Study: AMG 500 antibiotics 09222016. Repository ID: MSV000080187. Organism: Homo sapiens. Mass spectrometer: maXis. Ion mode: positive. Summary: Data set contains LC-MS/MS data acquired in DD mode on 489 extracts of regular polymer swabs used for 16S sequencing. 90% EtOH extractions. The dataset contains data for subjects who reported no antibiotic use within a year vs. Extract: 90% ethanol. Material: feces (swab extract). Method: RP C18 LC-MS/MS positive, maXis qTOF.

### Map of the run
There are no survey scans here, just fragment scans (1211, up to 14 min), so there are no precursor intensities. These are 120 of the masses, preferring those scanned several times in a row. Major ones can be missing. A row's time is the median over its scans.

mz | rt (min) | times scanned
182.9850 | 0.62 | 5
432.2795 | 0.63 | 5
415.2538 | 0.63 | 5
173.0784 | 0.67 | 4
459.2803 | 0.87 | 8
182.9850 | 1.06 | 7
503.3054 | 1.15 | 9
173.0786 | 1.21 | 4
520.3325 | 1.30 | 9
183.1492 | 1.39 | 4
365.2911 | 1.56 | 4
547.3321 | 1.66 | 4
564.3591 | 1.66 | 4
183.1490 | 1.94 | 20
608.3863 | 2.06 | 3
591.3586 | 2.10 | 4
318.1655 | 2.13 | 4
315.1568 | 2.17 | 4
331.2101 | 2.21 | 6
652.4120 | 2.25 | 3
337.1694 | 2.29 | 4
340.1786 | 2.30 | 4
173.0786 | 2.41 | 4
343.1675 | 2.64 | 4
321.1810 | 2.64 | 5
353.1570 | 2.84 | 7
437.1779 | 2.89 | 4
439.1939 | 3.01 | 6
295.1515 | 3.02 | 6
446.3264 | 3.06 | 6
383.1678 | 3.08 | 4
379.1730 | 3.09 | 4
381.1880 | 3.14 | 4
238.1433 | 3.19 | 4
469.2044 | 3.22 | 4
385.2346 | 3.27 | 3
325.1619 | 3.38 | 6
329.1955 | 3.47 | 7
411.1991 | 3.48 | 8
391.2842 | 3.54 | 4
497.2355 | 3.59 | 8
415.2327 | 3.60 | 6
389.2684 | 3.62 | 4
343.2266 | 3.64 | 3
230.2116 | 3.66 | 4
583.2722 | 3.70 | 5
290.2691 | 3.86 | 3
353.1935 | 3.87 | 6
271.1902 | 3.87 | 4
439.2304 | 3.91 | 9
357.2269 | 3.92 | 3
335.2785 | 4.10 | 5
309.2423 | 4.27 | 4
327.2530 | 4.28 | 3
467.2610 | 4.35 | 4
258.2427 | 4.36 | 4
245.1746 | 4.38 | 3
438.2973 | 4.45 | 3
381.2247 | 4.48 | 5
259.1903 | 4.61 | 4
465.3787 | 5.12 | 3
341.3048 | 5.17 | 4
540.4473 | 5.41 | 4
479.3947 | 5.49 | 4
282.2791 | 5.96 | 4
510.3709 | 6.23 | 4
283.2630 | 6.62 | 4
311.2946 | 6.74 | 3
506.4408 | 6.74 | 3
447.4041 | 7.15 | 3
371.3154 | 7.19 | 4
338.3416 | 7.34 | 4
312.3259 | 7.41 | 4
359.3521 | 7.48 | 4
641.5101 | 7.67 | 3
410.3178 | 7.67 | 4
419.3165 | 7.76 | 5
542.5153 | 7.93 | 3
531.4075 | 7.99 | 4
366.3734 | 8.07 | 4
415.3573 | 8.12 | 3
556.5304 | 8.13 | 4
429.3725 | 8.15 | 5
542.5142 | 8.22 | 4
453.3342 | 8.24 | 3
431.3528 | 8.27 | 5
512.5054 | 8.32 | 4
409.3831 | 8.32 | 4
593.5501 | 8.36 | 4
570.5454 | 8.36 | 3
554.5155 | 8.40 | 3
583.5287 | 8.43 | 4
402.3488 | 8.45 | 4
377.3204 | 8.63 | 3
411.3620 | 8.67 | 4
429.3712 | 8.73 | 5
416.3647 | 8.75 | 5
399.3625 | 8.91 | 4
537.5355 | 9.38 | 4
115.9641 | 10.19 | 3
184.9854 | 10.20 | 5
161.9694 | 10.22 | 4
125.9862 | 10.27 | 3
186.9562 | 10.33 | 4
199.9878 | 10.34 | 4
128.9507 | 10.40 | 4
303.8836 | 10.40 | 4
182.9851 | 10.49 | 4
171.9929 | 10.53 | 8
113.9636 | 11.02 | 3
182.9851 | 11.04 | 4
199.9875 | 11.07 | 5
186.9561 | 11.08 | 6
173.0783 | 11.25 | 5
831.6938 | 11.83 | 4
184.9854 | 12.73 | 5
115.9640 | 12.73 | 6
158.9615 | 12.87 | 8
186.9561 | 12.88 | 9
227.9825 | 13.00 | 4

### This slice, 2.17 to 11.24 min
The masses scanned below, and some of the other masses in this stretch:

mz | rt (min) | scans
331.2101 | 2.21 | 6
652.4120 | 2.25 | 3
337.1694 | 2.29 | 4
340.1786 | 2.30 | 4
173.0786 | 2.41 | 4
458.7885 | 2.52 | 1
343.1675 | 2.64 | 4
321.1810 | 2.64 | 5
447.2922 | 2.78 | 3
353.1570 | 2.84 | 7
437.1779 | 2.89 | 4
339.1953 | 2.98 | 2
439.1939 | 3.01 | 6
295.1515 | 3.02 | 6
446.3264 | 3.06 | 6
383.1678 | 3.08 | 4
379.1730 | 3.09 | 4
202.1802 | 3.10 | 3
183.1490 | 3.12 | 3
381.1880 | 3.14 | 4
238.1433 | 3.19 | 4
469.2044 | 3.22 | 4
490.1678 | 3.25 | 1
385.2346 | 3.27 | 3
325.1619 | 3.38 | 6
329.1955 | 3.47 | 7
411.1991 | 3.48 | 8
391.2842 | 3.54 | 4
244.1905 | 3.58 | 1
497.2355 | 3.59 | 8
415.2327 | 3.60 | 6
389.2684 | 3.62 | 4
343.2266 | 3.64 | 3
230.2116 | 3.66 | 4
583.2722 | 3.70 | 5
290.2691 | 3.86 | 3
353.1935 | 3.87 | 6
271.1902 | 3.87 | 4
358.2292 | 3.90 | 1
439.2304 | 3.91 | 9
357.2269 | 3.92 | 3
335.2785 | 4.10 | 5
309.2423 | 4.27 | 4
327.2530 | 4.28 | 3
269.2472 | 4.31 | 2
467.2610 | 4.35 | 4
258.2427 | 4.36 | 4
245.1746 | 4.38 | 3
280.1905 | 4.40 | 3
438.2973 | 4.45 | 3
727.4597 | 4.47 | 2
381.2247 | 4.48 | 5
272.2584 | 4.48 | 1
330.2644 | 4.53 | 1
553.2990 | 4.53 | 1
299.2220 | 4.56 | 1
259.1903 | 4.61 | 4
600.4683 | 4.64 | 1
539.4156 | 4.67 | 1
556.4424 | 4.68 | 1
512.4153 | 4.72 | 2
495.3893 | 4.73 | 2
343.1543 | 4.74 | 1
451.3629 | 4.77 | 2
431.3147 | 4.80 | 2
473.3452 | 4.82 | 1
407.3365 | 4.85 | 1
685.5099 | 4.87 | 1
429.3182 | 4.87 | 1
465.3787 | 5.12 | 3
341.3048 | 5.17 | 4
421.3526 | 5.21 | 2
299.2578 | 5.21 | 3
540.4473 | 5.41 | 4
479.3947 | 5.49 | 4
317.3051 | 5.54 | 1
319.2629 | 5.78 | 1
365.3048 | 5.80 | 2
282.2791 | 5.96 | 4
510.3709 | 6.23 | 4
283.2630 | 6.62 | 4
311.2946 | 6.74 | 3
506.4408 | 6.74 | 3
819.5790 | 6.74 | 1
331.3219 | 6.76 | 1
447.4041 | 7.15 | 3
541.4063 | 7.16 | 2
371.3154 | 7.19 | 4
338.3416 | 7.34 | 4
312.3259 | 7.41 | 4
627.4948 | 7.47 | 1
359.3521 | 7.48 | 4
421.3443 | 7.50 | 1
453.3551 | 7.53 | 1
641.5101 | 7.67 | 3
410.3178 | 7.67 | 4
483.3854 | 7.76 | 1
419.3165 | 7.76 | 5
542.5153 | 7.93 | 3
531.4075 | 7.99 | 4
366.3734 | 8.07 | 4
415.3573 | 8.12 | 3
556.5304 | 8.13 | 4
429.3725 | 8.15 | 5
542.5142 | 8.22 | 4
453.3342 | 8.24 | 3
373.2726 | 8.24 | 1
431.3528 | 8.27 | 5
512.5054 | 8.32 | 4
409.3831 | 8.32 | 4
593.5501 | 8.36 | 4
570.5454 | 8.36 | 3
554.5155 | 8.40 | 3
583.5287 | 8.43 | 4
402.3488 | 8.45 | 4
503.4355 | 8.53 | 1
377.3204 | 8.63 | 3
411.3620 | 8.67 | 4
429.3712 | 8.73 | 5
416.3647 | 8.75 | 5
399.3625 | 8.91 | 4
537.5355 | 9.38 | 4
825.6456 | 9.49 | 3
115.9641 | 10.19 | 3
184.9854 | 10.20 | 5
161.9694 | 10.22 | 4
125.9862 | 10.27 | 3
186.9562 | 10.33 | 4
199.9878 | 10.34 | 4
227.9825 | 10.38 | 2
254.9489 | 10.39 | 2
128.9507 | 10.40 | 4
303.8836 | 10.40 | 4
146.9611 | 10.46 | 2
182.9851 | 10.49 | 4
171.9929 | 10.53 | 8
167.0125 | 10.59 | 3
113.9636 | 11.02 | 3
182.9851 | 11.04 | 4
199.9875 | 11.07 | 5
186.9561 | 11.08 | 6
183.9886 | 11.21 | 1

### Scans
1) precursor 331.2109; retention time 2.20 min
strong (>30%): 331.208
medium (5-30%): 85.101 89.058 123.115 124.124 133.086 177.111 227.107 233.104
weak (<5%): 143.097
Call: By mass alone: 133.086 C6H13O3+, 85.101 C6H13+. No confident formula. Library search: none.

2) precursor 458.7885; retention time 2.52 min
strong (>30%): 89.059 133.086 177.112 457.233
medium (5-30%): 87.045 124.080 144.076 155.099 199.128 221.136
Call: By mass alone: 133.086 C6H13O3+. No confident formula. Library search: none.

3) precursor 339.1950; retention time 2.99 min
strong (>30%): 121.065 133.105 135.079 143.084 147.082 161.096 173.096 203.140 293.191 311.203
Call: The ion is C22H27O3+.

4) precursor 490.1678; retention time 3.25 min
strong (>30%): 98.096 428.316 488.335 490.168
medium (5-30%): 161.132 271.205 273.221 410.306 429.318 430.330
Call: Tentative composition C28H28NO5S+.

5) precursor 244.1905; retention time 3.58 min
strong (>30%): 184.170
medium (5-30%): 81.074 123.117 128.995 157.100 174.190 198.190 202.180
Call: Tentative composition C13H26NO3+.
Peak assignments: 123.117 C9H15+; 184.170 C11H22NO+; 202.180 C11H24NO2+

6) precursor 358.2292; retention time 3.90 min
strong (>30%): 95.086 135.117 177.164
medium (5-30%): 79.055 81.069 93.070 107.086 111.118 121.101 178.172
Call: Tentative composition C19H33O6+. What was isolated is the M+1 isotope of that ion.

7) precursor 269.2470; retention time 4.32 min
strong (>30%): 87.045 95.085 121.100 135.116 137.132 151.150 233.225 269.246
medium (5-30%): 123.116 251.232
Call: By mass alone: 137.132 C10H17+, 123.116 C9H15+, 95.085 C7H11+. No confident formula. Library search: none.

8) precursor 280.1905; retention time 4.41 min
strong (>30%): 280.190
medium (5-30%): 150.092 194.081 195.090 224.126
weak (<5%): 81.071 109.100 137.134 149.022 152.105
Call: Ion C16H26NO3+, likely [M+H]+ of C16H25NO3; structure open.

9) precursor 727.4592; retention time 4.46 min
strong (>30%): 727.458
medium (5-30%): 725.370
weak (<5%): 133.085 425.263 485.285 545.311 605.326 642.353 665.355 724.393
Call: Tentative composition C37H68NaO12+. The call may need more than this one scan.

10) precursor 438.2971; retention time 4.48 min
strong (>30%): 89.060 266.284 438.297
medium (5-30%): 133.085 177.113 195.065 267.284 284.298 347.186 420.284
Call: Likely the lipid LPE O-16:1 (C21H44NO6P, [M+H]+).
Peak assignments: 266.284 C18H36N+; 438.297 precursor

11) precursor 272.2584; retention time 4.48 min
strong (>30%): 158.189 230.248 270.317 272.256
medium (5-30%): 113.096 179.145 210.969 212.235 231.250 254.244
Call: Neutral losses: C2H2O to 230.248. By mass alone: 113.096 C7H13O+. No confident formula. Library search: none.

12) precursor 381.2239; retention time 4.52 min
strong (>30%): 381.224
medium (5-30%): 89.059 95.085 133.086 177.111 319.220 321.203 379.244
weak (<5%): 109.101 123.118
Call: Tentative composition C19H34NaO6+. This scan alone may not settle the call.
Peak assignments: 89.059 C4H9O2+; 95.085 C7H11+; 109.101 C8H13+; 133.086 C6H13O3+; 177.111 C8H17O4+; 321.203 C17H30NaO4+; 381.224 precursor

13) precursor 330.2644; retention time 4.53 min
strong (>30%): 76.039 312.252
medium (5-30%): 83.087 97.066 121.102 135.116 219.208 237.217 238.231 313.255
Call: The ion is C18H36NO4+. This scan alone may not settle the call.

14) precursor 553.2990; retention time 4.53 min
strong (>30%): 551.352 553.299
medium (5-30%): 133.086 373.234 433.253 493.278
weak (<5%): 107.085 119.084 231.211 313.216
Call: Neutral losses: C2H4O2 to 493.278. By mass alone: 133.086 C6H13O3+, 107.085 C8H11+. No confident formula. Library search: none.

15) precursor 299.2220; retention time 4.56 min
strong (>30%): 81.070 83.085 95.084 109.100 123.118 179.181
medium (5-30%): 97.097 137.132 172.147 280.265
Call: Tentative composition C17H31O4+. This scan alone may not settle the call.

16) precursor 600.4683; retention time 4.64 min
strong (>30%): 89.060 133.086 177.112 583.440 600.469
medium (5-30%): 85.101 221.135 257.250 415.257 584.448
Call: C30H62O10, [M+NH4]+: Polidocanol or an isomer (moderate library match). CCCCCCCCCCCCOCCOCCOCCOCCOCCOCCOCCOCCOCCO Chain, branch and double-bond positions are not determined.
Peak assignments: 85.101 C6H13+; 89.060 C4H9O2+; 133.086 C6H13O3+; 177.112 C8H17O4+; 583.440 C30H63O10+; 600.469 precursor

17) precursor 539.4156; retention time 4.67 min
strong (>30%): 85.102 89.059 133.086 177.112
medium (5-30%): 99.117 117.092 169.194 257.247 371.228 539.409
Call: Ion C28H59O9+, likely [M+H]+ of C28H58O9; structure open. Class: Organooxygen compounds.
Peak assignments: 85.102 C6H13+; 89.059 C4H9O2+; 99.117 C7H15+; 133.086 C6H13O3+; 169.194 C12H25+; 177.112 C8H17O4+; 257.247 C16H33O2+; 371.228 C16H35O9+; 539.409 precursor
Structure candidates for C28H58O9 [M+H]+, most likely first: Octaethylene glycol monododecyl ether, CCCCCCCCCCCCOCCOCCOCCOCCOCCOCCOCCOCCO 47%; CC(C)CC(C)CC(CC(C)C)OCCOCCOCCOCCOCCOCCOCCOCCO 5%; none of these 48%

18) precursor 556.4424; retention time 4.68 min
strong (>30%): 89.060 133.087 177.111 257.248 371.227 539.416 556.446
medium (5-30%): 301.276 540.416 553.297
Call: Appears at about the same time as scan 17, and the two masses fit one molecule, C28H58O9, as [M+H]+ there and [M+NH4]+ here. From this scan alone: Neutral losses: NH3 to 539.416. By mass alone: 89.060 C4H9O2+. No confident formula. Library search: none.

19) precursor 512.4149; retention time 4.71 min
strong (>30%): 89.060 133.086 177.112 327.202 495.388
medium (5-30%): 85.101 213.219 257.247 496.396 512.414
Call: Tentatively Dodecylheptaglycol, CCCCCCCCCCCCOCCOCCOCCOCCOCCOCCOCCO or a related isomer (C26H54O8, [M+NH4]+). Class: Organooxygen compounds.
Peak assignments: 85.101 C6H13+; 89.060 C4H9O2+; 133.086 C6H13O3+; 177.112 C8H17O4+; 257.247 C16H33O2+; 495.388 C26H55O8+; 512.414 precursor

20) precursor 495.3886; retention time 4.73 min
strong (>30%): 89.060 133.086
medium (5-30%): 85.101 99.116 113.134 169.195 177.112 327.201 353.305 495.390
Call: Elutes with scan 19, and together they fit one molecule, C26H54O8, as [M+NH4]+ there and [M+H]+ here. Tentatively Dodecylheptaglycol, CCCCCCCCCCCCOCCOCCOCCOCCOCCOCCOCCO or a related isomer (C26H54O8, [M+H]+). Class: Organooxygen compounds.
Peak assignments: 85.101 C6H13+; 89.060 C4H9O2+; 99.116 C7H15+; 133.086 C6H13O3+; 169.195 C12H25+; 177.112 C8H17O4+; 327.201 C14H31O8+; 495.390 precursor
Structure candidates for C26H54O8 [M+H]+, most likely first: Dodecylheptaglycol, CCCCCCCCCCCCOCCOCCOCCOCCOCCOCCOCCO 38%; none of these 62%

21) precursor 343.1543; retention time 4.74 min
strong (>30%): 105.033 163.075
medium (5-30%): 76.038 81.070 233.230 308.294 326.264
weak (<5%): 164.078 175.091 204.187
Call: [M+H]+ of C20H22O5; best candidate, uncertain: Di(propylene glycol) dibenzoate, CC(COCC(C)OC(=O)c1ccccc1)OC(=O)c1ccccc1. Class: Benzene and substituted derivatives. This scan alone may not settle the call.
Peak assignments: 81.070 C6H9+; 105.033 C7H5O+; 163.075 C10H11O2+
Structure candidates for C20H22O5 [M+H]+, most likely first: Di(propylene glycol) dibenzoate, CC(COCC(C)OC(=O)c1ccccc1)OC(=O)c1ccccc1 57%; 2-(2-benzoyloxypropoxy)propyl benzoate, CC(COC(=O)c1ccccc1)OCC(C)OC(=O)c1ccccc1 10%; 3-(3-benzoyloxypropoxy)propyl benzoate, O=C(OCCCOCCCOC(=O)c1ccccc1)c1ccccc1 9%; 2-(1-benzoyloxypropan-2-yloxy)propyl benzoate, CC(COC(=O)c1ccccc1)OC(C)COC(=O)c1ccccc1 8%; none of these 16%

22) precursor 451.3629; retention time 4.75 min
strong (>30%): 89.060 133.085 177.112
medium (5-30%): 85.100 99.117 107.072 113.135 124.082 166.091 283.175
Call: Tentative composition C24H51O7+. Another ion of the same compound would help confirm this.
Peak assignments: 99.117 C7H15+; 283.175 C12H27O7+

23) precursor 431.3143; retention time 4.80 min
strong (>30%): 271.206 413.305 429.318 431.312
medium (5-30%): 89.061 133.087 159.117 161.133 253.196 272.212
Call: Neutral losses: H2O to 413.305. By mass alone: 159.117 C12H15+. No confident formula. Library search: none.

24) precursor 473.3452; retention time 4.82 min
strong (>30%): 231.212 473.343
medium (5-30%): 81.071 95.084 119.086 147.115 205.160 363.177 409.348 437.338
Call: The ion is C24H50NaO7+. Another ion of the same compound would help confirm this.

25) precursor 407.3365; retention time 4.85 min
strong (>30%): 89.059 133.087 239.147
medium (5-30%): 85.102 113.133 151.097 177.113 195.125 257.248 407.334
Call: Tentatively Laureth-5, CCCCCCCCCCCCOCCOCCOCCOCCOCCO or a related isomer (C22H46O6, [M+H]+). This scan alone may not settle the call.
Peak assignments: 85.102 C6H13+; 113.133 C8H17+; 151.097 C6H15O4+; 257.248 C16H33O2+; 407.334 precursor
Structure candidates for C22H46O6 [M+H]+, most likely first: Laureth-5, CCCCCCCCCCCCOCCOCCOCCOCCOCCO 38%; CCCCCCCCC(C)CCOCCOCCOCCOCCOCCO 5%; CCC(CC)CCCCCCCOCCOCCOCCOCCOCCO 4%; CCCC(C)CCCCCCCOCCOCCOCCOCCOCCO 4%; CCCCCCCCCC(C)COCCOCCOCCOCCOCCO 3%; none of these 46%

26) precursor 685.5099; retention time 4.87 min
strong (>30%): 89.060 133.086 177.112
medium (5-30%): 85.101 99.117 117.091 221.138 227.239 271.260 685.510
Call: Tentatively CCCCCCCCCCCCCOCCOCCOCCOCCOCCOCCOCCOCCOCCOCCOCCO or a related isomer (C35H72O12, [M+H]+). Class: Organooxygen compounds.
Peak assignments: 85.101 C6H13+; 89.060 C4H9O2+; 99.117 C7H15+; 117.091 C6H13O2+; 133.086 C6H13O3+; 177.112 C8H17O4+; 221.138 C10H21O5+; 685.510 precursor
Structure candidates for C35H72O12 [M+H]+, most likely first: CCCCCCCCCCCCCOCCOCCOCCOCCOCCOCCOCCOCCOCCOCCOCCO 37%; CC(C)CCCCCCCCCCOCCOCCOCCOCCOCCOCCOCCOCCOCCOCCOCCO 4%; none of these 59%

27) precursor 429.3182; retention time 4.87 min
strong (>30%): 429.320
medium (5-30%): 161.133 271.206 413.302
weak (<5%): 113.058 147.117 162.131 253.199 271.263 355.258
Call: Comes out with scan 25, and together they fit one molecule, C22H46O6, as [M+H]+ there and [M+Na]+ here. That would make the ion C22H46NaO6+.

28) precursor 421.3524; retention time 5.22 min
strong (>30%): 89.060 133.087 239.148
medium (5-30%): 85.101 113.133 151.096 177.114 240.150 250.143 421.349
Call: Ion C23H49O6+, likely [M+H]+ of C23H48O6; structure open. Class: Organooxygen compounds. This scan alone may not settle the call.
Peak assignments: 85.101 C6H13+; 113.133 C8H17+; 151.096 C6H15O4+; 239.148 C10H23O6+; 421.349 precursor
Structure candidates for C23H48O6 [M+H]+, most likely first: 2-[2-[2-[2-(2-tridecoxyethoxy)ethoxy]ethoxy]ethoxy]ethanol, CCCCCCCCCCCCCOCCOCCOCCOCCOCCO 44%; none of these 56%

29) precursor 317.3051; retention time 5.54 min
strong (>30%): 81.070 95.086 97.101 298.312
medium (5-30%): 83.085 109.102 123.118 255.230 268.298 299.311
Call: Ion C19H41O3+, likely [M+H]+ of C19H40O3; structure open. This scan alone may not settle the call.
Peak assignments: 81.070 C6H9+; 83.085 C6H11+; 95.086 C7H11+; 97.101 C7H13+; 109.102 C8H13+

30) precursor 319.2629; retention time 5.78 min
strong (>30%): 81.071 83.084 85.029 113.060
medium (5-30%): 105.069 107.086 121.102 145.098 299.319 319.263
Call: The ion is C21H35O2+.

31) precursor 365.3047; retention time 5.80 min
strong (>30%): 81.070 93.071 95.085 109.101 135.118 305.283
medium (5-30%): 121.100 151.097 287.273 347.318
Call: The ion is C23H41O3+. This scan alone may not settle the call.
Peak assignments: 81.070 C6H9+; 95.085 C7H11+; 109.101 C8H13+; 121.100 C9H13+; 135.118 C10H15+; 287.273 C21H35+; 305.283 C21H37O+

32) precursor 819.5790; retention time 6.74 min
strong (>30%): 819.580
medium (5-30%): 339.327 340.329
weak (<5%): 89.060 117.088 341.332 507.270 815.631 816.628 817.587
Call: Tentative composition C42H84NaO13+. Another ion of the same compound would help confirm this.

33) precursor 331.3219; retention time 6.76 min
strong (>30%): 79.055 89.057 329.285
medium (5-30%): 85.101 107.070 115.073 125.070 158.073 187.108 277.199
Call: By mass alone: 107.070 C4H11O3+, 85.101 C6H13+. No confident formula. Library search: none.

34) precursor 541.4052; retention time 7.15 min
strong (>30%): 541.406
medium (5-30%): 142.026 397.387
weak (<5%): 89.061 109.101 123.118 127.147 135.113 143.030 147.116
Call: By mass alone: 135.113 C5H15N2O2+, 109.101 C8H13+. No confident formula. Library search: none.

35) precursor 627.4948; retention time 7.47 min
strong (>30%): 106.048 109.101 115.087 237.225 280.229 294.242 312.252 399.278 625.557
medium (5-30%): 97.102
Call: The ion is C35H67N2O7+. This scan alone may not settle the call.

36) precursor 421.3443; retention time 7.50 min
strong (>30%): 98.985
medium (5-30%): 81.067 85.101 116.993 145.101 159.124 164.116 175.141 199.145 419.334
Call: By mass alone: 159.124 C6H15N4O+, 85.101 C6H13+. No confident formula. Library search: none.

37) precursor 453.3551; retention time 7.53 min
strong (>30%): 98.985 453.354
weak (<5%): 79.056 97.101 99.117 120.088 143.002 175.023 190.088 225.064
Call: By mass alone: 99.117 C7H15+, 97.101 C7H13+. No confident formula. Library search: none.

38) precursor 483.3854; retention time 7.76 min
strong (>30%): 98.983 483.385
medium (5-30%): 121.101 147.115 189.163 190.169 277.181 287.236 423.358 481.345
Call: No confident formula. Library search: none.

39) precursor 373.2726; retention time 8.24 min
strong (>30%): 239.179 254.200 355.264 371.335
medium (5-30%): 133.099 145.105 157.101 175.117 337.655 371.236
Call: Tentative composition C24H37O3+.

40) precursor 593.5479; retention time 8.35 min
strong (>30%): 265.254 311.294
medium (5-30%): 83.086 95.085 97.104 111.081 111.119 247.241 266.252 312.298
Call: Tentative composition C38H73O4+. This scan alone may not settle the call.
Peak assignments: 83.086 C6H11+; 95.085 C7H11+; 111.081 C7H11O+; 247.241 C18H31+; 311.294 C20H39O2+

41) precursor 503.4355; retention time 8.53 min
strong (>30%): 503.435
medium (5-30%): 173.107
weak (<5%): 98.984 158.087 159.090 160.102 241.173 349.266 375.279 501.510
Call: By mass alone: 173.107 C11H13N2+. No confident formula. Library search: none.

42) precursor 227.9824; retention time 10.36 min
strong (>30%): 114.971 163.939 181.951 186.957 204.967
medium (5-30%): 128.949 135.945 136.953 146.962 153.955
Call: Reads as inorganic or metal-containing ion.

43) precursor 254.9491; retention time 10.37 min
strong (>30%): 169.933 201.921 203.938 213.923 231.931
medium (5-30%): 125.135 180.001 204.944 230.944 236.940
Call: Reads as inorganic or metal-containing ion.

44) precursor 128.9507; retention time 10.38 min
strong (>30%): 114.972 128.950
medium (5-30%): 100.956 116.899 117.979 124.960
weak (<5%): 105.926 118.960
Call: Reads as inorganic or metal-containing ion.

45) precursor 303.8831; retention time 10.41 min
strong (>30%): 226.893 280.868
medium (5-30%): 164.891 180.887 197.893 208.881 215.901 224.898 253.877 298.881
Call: Reads as inorganic or metal-containing ion.

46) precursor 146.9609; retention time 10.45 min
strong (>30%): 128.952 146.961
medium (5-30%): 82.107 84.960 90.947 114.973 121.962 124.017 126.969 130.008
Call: Reads as inorganic or metal-containing ion.

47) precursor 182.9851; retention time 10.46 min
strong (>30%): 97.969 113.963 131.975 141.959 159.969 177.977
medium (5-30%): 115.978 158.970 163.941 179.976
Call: Reads as inorganic or metal-containing ion.

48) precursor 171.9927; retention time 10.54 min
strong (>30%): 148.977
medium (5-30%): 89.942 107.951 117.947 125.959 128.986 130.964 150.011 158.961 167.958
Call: Reads as inorganic or metal-containing ion.

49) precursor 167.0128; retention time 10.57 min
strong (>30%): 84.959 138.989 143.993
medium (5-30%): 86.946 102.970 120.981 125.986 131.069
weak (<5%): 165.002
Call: Reads as inorganic or metal-containing ion.

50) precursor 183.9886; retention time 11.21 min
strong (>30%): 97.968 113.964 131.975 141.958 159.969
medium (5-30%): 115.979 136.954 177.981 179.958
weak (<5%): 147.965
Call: Reads as inorganic or metal-containing ion.

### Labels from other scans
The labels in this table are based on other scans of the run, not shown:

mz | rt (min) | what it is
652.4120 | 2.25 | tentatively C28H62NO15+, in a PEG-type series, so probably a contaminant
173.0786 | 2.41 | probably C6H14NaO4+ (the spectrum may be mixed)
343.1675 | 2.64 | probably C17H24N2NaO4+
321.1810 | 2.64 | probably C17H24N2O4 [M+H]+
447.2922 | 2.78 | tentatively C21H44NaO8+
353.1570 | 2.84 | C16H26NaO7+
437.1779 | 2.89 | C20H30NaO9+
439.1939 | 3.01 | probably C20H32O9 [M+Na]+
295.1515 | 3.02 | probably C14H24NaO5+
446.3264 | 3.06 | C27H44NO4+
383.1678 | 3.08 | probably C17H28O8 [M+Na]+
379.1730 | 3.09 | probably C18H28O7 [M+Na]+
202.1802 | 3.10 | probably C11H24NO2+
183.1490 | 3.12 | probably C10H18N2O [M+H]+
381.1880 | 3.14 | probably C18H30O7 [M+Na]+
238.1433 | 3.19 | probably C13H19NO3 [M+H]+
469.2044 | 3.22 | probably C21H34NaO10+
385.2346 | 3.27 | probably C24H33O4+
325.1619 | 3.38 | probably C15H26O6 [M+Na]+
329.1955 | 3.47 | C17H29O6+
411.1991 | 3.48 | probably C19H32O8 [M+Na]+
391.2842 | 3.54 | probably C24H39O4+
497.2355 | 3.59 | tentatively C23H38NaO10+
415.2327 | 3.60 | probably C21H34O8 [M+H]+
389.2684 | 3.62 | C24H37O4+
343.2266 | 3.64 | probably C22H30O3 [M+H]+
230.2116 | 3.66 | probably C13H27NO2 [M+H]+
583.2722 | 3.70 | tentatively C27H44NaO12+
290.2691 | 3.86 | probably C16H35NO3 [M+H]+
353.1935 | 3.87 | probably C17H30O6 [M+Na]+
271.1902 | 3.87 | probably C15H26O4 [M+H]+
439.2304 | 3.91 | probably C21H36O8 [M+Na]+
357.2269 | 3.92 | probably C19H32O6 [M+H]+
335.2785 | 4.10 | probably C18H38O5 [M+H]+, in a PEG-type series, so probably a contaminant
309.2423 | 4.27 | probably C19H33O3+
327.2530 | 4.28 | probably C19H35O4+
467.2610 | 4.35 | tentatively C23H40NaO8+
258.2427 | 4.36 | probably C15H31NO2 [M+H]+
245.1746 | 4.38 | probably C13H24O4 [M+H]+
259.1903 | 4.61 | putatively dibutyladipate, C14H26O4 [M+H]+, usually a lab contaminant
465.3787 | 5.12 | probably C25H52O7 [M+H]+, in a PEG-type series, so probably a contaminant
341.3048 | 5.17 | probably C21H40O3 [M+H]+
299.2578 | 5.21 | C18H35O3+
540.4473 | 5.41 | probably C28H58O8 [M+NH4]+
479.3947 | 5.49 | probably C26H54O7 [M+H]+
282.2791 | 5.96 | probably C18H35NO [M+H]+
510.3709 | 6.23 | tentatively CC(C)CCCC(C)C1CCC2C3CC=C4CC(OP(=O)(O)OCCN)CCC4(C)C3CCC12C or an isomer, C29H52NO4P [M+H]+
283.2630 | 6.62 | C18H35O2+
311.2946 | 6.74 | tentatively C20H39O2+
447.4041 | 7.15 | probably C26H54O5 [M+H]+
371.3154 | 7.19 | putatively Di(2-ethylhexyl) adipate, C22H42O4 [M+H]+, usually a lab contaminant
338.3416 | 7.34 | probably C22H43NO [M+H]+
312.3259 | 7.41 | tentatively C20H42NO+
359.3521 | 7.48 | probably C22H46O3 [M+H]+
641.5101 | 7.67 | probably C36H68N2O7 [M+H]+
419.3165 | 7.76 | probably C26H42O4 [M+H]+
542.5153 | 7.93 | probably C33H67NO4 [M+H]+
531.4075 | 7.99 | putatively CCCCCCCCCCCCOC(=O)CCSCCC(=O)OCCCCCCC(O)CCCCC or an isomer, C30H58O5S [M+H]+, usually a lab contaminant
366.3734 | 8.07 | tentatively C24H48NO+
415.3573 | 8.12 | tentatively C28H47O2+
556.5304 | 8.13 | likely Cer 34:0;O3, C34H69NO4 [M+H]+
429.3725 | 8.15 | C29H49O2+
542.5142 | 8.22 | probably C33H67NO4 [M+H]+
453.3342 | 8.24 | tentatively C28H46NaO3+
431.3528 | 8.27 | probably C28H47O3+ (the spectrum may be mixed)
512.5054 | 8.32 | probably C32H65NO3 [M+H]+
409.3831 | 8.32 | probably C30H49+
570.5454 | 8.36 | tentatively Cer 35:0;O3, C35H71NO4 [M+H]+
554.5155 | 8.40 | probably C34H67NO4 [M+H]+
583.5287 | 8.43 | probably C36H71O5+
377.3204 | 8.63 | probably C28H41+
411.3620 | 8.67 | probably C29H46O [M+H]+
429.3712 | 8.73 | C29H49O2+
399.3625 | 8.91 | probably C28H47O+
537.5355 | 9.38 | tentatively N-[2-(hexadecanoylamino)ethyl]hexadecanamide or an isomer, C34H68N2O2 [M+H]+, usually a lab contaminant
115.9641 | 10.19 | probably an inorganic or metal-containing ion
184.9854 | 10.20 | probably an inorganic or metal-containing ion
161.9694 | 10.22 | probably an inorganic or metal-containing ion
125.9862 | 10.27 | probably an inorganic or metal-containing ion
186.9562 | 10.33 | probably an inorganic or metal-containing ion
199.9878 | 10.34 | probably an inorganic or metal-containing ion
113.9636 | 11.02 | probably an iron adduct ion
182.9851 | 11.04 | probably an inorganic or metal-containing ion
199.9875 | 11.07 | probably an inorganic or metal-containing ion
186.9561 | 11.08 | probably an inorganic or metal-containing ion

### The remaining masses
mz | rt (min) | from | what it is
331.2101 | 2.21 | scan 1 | unassigned
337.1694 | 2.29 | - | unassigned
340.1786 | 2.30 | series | probably an ethoxylated polymer, in a series 44.026 Da apart in neutral mass
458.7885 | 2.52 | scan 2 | unassigned
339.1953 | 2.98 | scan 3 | probably C22H27O3+
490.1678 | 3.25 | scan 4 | tentatively C28H28NO5S+
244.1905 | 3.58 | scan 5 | tentatively C13H26NO3+
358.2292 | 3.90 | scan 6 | perhaps an isotope peak of C19H33O6+
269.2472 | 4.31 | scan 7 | unassigned
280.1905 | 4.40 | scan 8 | probably C16H25NO3 [M+H]+
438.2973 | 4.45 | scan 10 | likely LPE O-16:1, C21H44NO6P [M+H]+
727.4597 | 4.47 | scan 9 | tentatively C37H68NaO12+
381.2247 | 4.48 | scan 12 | tentatively C19H34NaO6+
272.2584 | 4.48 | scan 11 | unassigned
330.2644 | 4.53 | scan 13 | probably C18H36NO4+
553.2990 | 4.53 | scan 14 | unassigned
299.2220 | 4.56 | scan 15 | tentatively C17H31O4+
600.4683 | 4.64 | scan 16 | tentatively Polidocanol or an isomer, C30H62O10 [M+NH4]+, usually a lab contaminant
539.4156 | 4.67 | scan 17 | probably C28H58O9 [M+H]+, in a PEG-type series, so probably a contaminant
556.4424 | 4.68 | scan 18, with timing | probably [M+NH4]+ of the molecule that gives 539.4156 (C28H58O9), in a PEG-type series, so probably a contaminant
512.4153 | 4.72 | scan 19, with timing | probably [M+NH4]+ of the molecule that gives 495.3893 (tentatively Dodecylheptaglycol or an isomer), usually a lab contaminant
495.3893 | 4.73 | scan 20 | tentatively Dodecylheptaglycol or an isomer, C26H54O8 [M+H]+, usually a lab contaminant
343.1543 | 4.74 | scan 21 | tentatively Di(propylene glycol) dibenzoate, C20H22O5 [M+H]+, usually a lab contaminant
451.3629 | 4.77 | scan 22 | tentatively C24H51O7+, in a PEG-type series, so probably a contaminant
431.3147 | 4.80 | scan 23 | unassigned
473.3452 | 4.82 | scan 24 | probably C24H50NaO7+
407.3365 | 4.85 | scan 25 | tentatively Laureth-5 or an isomer, C22H46O6 [M+H]+, usually a lab contaminant
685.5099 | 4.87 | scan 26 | tentatively CCCCCCCCCCCCCOCCOCCOCCOCCOCCOCCOCCOCCOCCOCCOCCO or an isomer, C35H72O12 [M+H]+, usually a lab contaminant
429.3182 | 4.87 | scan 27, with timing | probably [M+Na]+ of the molecule that gives 407.3365 (tentatively Laureth-5 or an isomer), usually a lab contaminant
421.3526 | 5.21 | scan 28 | probably C23H48O6 [M+H]+, in a PEG-type series, so probably a contaminant
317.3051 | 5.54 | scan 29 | probably C19H40O3 [M+H]+
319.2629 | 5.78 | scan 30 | probably C21H35O2+
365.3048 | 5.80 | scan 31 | probably C23H41O3+
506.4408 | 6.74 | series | probably an ethoxylated polymer, in a series 44.026 Da apart in neutral mass
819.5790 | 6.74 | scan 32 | tentatively C42H84NaO13+
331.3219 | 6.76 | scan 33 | unassigned
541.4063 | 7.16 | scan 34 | unassigned
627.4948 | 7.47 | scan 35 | probably C35H67N2O7+
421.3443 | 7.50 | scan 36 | unassigned
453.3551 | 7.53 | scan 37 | unassigned
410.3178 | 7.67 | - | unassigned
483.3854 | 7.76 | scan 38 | unassigned
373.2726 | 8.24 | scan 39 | tentatively C24H37O3+
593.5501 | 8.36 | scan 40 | tentatively C38H73O4+
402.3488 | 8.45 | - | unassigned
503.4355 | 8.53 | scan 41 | unassigned
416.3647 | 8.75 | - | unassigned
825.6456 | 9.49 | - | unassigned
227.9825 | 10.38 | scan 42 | probably an inorganic or metal-containing ion
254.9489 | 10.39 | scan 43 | probably an inorganic or metal-containing ion
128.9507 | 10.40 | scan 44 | probably an inorganic or metal-containing ion
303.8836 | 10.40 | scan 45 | probably an inorganic or metal-containing ion
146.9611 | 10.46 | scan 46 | probably an inorganic or metal-containing ion
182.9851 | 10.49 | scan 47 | probably an inorganic or metal-containing ion
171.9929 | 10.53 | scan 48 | probably an inorganic or metal-containing ion
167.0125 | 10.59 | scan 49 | probably an inorganic or metal-containing ion
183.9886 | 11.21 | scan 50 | probably an inorganic or metal-containing ion

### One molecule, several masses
- At 4.67 min, 2 masses probably come from one molecule, C28H58O9, in a PEG-type series, so probably a contaminant: 539.4156 [M+H]+ and 556.4424 [M+NH4]+.
- At 4.73 min, 2 masses probably come from one molecule, tentatively Dodecylheptaglycol or an isomer (C26H54O8), usually a lab contaminant: 495.3893 [M+H]+ and 512.4153 [M+NH4]+.
- At 4.85 min, 2 masses probably come from one molecule, tentatively Laureth-5 or an isomer (C22H46O6), usually a lab contaminant: 407.3365 [M+H]+ and 429.3182 [M+Na]+.